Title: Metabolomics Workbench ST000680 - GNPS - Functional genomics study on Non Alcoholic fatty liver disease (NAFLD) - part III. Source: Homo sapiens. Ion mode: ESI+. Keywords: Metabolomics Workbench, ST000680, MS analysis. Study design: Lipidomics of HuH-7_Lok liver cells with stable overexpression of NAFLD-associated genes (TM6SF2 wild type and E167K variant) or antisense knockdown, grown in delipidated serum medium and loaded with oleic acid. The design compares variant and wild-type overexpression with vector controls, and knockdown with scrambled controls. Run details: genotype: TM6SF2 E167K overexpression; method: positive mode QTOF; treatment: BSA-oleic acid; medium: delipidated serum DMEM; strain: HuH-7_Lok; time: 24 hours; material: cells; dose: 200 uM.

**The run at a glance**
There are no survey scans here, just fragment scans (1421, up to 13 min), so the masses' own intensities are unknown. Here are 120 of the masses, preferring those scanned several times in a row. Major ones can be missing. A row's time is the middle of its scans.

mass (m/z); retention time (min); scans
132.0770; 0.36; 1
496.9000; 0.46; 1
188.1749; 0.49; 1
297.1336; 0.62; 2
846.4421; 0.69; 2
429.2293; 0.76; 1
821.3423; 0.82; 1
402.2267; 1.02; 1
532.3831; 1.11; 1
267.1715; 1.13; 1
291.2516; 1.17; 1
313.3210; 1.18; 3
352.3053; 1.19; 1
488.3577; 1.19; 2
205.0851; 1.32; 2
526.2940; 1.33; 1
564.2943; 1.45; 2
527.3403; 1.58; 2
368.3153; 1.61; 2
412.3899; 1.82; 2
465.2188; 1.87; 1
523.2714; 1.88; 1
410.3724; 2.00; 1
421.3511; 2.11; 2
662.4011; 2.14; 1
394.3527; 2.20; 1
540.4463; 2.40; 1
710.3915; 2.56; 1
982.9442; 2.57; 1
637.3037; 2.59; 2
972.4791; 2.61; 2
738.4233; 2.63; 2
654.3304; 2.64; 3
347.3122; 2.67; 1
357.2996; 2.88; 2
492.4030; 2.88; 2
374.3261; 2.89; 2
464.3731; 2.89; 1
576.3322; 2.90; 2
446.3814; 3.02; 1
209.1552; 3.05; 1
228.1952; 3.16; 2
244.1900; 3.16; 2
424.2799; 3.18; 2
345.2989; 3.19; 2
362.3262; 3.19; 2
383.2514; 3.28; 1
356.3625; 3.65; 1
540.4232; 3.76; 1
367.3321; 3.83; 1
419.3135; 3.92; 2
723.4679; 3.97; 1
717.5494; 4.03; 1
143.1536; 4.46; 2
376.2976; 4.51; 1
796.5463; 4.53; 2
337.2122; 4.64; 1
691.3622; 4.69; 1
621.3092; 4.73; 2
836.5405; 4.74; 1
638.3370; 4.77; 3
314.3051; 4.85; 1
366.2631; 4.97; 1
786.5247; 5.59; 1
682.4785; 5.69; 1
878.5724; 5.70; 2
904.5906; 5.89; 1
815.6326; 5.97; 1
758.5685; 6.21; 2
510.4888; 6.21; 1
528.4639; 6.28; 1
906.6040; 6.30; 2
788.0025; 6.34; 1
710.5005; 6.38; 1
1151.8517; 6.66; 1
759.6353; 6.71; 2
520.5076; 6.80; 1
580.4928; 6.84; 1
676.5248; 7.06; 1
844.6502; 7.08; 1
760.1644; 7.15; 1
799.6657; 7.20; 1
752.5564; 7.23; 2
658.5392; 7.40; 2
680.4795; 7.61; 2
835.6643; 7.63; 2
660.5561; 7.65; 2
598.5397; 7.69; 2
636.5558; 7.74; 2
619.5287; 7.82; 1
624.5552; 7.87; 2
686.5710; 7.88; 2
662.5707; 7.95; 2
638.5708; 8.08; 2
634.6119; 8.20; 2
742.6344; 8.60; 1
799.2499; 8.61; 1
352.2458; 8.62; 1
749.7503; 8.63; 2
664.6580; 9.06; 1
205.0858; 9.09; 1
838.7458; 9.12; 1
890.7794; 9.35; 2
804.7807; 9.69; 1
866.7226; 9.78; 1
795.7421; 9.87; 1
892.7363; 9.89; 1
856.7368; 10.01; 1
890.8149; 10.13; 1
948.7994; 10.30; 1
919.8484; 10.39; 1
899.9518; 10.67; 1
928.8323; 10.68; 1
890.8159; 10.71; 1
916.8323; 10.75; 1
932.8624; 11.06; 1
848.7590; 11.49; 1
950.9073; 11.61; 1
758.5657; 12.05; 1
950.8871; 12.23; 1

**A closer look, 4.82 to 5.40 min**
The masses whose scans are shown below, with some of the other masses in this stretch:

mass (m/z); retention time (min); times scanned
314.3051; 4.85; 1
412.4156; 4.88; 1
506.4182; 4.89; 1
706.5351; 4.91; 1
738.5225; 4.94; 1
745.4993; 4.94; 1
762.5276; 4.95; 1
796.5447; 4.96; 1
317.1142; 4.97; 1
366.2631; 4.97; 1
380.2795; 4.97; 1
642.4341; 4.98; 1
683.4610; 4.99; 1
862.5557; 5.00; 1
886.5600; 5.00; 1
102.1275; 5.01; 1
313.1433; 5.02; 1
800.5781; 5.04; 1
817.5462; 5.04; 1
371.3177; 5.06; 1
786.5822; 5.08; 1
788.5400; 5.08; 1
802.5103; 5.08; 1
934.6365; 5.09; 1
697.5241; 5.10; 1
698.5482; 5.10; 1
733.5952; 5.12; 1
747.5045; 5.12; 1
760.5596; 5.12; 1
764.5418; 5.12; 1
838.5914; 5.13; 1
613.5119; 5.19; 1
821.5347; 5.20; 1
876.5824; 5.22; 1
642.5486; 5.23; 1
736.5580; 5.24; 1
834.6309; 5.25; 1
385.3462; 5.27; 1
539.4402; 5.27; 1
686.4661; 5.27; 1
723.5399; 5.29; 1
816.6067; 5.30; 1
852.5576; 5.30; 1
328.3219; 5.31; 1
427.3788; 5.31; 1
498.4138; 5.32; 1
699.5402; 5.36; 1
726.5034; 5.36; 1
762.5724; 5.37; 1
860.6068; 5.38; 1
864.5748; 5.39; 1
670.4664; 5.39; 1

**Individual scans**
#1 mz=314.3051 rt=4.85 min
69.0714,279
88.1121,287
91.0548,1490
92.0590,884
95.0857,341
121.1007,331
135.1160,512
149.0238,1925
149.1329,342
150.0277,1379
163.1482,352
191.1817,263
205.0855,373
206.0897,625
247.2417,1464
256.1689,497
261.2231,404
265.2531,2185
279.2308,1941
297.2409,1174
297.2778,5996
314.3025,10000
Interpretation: Mass differences fit NH3 to 297.2778. Fragments with one fitting formula: 95.0857 C7H11+, 91.0548 C7H7+. Commonly read as 91.0548 (benzyl or tropylium), though other structures fit.

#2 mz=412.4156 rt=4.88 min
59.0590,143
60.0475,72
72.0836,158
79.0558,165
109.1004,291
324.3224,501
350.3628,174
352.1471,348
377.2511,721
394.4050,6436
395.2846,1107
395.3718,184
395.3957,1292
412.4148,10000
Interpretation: Ion formula probably C26H54NO2+. The call may need more than this one scan.
Peak formulas, by exact mass:
  412.4148: C26H54NO2+ precursor
  394.4050: C26H52NO+ (H2O lost)
  109.1004: C8H13+

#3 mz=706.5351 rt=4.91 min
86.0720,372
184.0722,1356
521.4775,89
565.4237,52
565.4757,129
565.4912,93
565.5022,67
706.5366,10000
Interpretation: Fragments are those of a phosphatidylcholine. Mass fits PC 30:0, C38H76NO8P, as [M+H]+.
Peak formulas, by exact mass:
  706.5366: C38H77NO8P+ precursor
  565.4757: C35H66O3P+
  184.0722: C5H15NO4P+

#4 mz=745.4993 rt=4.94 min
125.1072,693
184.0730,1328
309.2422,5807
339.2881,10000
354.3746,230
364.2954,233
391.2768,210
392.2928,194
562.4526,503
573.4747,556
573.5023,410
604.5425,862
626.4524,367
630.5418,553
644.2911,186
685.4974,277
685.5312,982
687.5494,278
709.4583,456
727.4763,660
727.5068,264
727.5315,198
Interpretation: Likely formula C40H73O10P ([M+H]+, ion C40H74O10P+). Class: Glycerophospholipids.
Peak formulas, by exact mass:
  573.5023: C34H70O4P+
  573.4747: C33H65O7+
  339.2881: C21H39O3+
  309.2422: C19H33O3+

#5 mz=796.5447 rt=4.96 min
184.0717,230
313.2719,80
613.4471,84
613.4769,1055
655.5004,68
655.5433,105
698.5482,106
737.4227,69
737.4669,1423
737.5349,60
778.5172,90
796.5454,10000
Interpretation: Ion formula C42H80NNaO9P+; adduct and structure open.

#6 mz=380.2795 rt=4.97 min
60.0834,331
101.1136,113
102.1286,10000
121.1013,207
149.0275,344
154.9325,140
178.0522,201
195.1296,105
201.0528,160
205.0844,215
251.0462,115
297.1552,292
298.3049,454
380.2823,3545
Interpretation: Candidate ion formulas, none certain: C22H38NO4+, score 0.69. Fragments with one fitting formula: 102.1286 C6H16N+.

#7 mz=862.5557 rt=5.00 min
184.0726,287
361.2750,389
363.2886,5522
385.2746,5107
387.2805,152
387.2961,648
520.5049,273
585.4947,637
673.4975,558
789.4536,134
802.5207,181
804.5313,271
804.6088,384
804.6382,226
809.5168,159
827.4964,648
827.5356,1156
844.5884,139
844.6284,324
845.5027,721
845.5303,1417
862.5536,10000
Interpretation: Ion formula probably C48H81NO10P+.
Peak formulas, by exact mass:
  862.5536: C48H81NO10P+ precursor
  845.5303: C48H78O10P+ (NH3 lost)
  385.2746: C25H37O3+
  363.2886: C23H39O3+
  361.2750: C23H37O3+
  184.0726: C5H15NO4P+

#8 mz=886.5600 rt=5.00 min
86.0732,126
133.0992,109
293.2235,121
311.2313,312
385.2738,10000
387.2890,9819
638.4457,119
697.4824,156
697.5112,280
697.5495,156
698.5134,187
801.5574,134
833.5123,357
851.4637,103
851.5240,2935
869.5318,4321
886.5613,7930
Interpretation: Likely formula C50H77O10P ([M+NH4]+, ion C50H81NO10P+). Class: Glycerophospholipids.
Peak formulas, by exact mass:
  886.5613: C50H81NO10P+ precursor
  869.5318: C50H78O10P+ (NH3 lost)
  851.5240: C50H76O9P+ (H2O + NH3 lost)
  387.2890: C25H39O3+
  385.2738: C25H37O3+

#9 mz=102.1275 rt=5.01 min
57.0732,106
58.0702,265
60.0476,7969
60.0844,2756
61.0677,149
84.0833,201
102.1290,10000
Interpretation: Ion formula probably C6H16N+.

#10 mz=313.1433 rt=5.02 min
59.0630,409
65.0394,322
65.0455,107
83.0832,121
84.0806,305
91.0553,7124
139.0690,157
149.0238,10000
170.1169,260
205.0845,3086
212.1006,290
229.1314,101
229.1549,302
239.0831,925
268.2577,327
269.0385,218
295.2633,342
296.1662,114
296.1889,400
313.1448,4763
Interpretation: Likely Benzyl butyl phthalate, CCCCOC(=O)c1ccccc1C(=O)OCc1ccccc1 or a close isomer (C19H20O4, [M+H]+). Class: Benzene and substituted derivatives. This scan alone may not settle the call.
Peak formulas, by exact mass:
  313.1448: C19H21O4+ precursor
  205.0845: C12H13O3+
  149.0238: C8H5O3+

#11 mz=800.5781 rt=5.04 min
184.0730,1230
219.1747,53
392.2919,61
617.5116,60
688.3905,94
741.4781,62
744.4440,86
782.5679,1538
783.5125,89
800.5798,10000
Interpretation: Probably PC 36:3;O, C44H82NO9P, as [M+H]+.
Peak formulas, by exact mass:
  800.5798: C44H83NO9P+ precursor
  782.5679: C44H81NO8P+ (H2O lost)
  184.0730: C5H15NO4P+

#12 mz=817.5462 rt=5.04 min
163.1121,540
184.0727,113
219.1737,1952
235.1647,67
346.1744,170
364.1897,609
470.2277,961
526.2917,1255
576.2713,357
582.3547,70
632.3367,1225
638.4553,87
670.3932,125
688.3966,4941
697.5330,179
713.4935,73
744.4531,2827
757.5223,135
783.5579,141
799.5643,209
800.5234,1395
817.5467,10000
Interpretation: Mass differences fit NH3 to 800.5234. Fragments with one fitting formula: 163.1121 C11H15O+.

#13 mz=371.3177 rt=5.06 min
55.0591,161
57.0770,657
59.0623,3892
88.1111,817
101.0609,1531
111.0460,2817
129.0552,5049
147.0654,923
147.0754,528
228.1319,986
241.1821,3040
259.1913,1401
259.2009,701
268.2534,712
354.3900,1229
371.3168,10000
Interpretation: Ion formula C22H43O4+; adduct and structure open. This scan alone may not settle the call.

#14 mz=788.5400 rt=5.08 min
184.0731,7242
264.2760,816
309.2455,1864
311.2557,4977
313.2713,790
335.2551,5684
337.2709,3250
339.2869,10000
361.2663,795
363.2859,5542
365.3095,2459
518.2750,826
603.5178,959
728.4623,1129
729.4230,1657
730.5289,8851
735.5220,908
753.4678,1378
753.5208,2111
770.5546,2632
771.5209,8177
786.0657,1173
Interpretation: Ion formula probably C42H79NO10P+. This scan alone may not settle the call.

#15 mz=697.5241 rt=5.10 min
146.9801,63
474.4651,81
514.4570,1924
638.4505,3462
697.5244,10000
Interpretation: Lipid SM 32:1;O2 (C37H75N2O6P, [M+Na]+); chains and positions are not fixed.
Peak formulas, by exact mass:
  697.5244: C37H75N2NaO6P+ precursor
  638.4505: C34H66NNaO6P+ (C3H9N lost)
  514.4570: C32H61NNaO2+

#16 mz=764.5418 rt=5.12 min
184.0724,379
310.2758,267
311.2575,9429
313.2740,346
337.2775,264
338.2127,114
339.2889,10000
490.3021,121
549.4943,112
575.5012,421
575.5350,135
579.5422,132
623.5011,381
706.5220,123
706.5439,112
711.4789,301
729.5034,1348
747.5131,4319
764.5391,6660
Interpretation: Ion formula probably C40H79NO10P+.
Peak formulas, by exact mass:
  764.5391: C40H79NO10P+ precursor
  747.5131: C40H76O10P+ (NH3 lost)
  729.5034: C40H74O9P+ (H2O + NH3 lost)
  575.5012: C37H67O4+
  339.2889: C21H39O3+
  311.2575: C19H35O3+

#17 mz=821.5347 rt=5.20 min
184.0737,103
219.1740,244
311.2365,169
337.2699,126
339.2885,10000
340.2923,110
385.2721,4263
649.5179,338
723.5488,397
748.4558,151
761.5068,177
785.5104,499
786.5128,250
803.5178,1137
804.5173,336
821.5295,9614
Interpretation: Ion formula probably C46H78O10P+.
Peak formulas, by exact mass:
  821.5295: C46H78O10P+ precursor
  803.5178: C46H76O9P+ (H2O lost)
  785.5104: C46H74O8P+ (2 H2O lost)
  339.2885: C21H39O3+

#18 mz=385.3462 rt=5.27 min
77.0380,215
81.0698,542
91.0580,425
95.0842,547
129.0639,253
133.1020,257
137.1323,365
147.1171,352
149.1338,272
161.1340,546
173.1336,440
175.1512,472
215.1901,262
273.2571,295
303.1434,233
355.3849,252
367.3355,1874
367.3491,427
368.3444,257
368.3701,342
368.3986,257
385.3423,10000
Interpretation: Candidate ion formulas, none certain: C27H45O+, score 0.79. If C27H45O+: assigned ions: 367.3355 C27H43+, 273.2571 C20H33+, 147.1171 C11H15+, 137.1323 C10H17+, 133.1020 C10H13+, 81.0698 C6H9+, 77.0380 C6H5+. Mass differences fit H2O to 367.3355.

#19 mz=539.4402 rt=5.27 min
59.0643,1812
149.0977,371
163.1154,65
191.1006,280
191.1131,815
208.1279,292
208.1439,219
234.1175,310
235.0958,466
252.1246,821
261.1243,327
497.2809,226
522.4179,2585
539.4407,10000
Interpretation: Ion formula probably C31H59N2O5+. Another ion of the same compound would help confirm this.

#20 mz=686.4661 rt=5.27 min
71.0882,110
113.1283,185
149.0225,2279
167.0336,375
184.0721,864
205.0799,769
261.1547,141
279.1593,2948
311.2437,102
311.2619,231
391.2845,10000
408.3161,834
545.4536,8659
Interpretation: Ion formula probably C40H64NO8+. Another ion of the same compound would help confirm this.
Peak formulas, by exact mass:
  545.4536: C35H61O4+
  391.2845: C24H39O4+
  279.1593: C16H23O4+
  149.0225: C8H5O3+

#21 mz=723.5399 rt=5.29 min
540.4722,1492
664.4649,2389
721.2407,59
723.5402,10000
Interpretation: Likely formula C39H77N2O6P ([M+Na]+, ion C39H77N2NaO6P+). Class: Sphingolipids.
Peak formulas, by exact mass:
  723.5402: C39H77N2NaO6P+ precursor
  664.4649: C36H68NNaO6P+ (C3H9N lost)

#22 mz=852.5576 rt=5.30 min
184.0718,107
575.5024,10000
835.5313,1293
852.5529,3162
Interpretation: Likely formula C43H79O13P ([M+NH4]+, ion C43H83NO13P+). Class: Glycerophospholipids.
Peak formulas, by exact mass:
  852.5529: C43H83NO13P+ precursor
  835.5313: C43H80O13P+ (NH3 lost)
  575.5024: C37H67O4+

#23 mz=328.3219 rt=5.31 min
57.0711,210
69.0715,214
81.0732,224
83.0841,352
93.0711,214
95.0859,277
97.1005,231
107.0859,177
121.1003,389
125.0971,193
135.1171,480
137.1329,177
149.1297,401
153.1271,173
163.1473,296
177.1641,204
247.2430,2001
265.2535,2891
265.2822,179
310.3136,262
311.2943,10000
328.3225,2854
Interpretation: Probably FA 18:1 ethyl ester, C20H38O2, as [M+NH4]+.
Peak formulas, by exact mass:
  328.3225: C20H42NO2+ precursor
  311.2943: C20H39O2+ (NH3 lost)
  265.2535: C18H33O+
  247.2430: C18H31+
  135.1171: C10H15+

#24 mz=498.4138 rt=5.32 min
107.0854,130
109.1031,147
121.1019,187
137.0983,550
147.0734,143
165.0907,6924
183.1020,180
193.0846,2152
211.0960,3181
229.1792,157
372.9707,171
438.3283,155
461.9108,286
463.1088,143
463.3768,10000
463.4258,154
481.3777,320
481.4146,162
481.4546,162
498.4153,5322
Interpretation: Likely formula C29H52O5 ([M+NH4]+, ion C29H56NO5+).
Peak formulas, by exact mass:
  498.4153: C29H56NO5+ precursor
  463.3768: C29H51O4+ (H2O + NH3 lost)
  211.0960: C11H15O4+
  193.0846: C11H13O3+
  165.0907: C10H13O2+

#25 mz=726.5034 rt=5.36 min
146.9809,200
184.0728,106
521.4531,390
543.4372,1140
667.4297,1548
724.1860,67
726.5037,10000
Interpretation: Lipid PC 30:1 (C38H74NO8P, [M+Na]+); chains and positions are not fixed.
Peak formulas, by exact mass:
  726.5037: C38H74NNaO8P+ precursor
  667.4297: C35H65NaO8P+ (C3H9N lost)
  146.9809: C2H5NaO4P+

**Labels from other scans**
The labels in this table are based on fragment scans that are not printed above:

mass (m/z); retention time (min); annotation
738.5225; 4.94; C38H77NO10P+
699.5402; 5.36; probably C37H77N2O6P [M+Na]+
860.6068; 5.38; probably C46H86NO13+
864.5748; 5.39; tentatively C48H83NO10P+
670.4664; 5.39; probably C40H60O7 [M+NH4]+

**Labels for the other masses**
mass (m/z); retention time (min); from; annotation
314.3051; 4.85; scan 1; unknown
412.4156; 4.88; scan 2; tentatively C26H54NO2+
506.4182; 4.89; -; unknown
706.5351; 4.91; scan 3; PC 30:0, C38H76NO8P [M+H]+
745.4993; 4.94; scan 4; probably C40H73O10P [M+H]+
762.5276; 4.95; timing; probably [M+NH4]+ of the molecule that gives 745.4993 (C40H73O10P)
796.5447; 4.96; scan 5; probably C42H80NNaO9P+
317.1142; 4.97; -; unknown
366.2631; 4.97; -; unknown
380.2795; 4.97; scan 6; unknown
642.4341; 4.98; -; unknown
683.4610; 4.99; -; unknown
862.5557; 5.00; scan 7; tentatively C48H81NO10P+
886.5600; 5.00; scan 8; probably C50H77O10P [M+NH4]+
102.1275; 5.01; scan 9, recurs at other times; tentatively C6H16N+ (perhaps background, or a peak's tail)
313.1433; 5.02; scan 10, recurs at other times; likely Benzyl butyl phthalate or an isomer, C19H20O4 [M+H]+, usually a lab contaminant (perhaps background, or a peak's tail)
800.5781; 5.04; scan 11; likely PC 36:3;O, C44H82NO9P [M+H]+
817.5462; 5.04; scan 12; unknown
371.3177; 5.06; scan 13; probably C22H43O4+
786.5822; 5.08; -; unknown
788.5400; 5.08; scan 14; tentatively C42H79NO10P+
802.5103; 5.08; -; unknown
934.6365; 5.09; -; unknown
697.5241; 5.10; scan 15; SM 32:1;O2, C37H75N2O6P [M+Na]+
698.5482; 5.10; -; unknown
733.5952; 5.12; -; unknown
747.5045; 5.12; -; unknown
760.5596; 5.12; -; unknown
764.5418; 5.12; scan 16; tentatively C40H79NO10P+
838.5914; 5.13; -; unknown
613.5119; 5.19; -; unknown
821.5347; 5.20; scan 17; tentatively C46H78O10P+
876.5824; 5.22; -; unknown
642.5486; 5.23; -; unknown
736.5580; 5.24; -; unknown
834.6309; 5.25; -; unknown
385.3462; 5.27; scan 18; unknown
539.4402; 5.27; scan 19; tentatively C31H59N2O5+
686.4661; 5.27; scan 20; tentatively C40H64NO8+
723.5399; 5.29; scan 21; probably C39H77N2O6P [M+Na]+
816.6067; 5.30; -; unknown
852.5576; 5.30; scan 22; probably C43H79O13P [M+NH4]+
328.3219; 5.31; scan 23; likely FA 18:1 ethyl ester, C20H38O2 [M+NH4]+
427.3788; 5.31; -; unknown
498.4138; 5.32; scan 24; probably C29H52O5 [M+NH4]+
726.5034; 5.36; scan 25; PC 30:1, C38H74NO8P [M+Na]+
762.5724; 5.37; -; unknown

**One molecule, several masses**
- At 4.94 min, 2 masses probably come from one molecule, C40H73O10P: 745.4993 [M+H]+ and 762.5276 [M+NH4]+.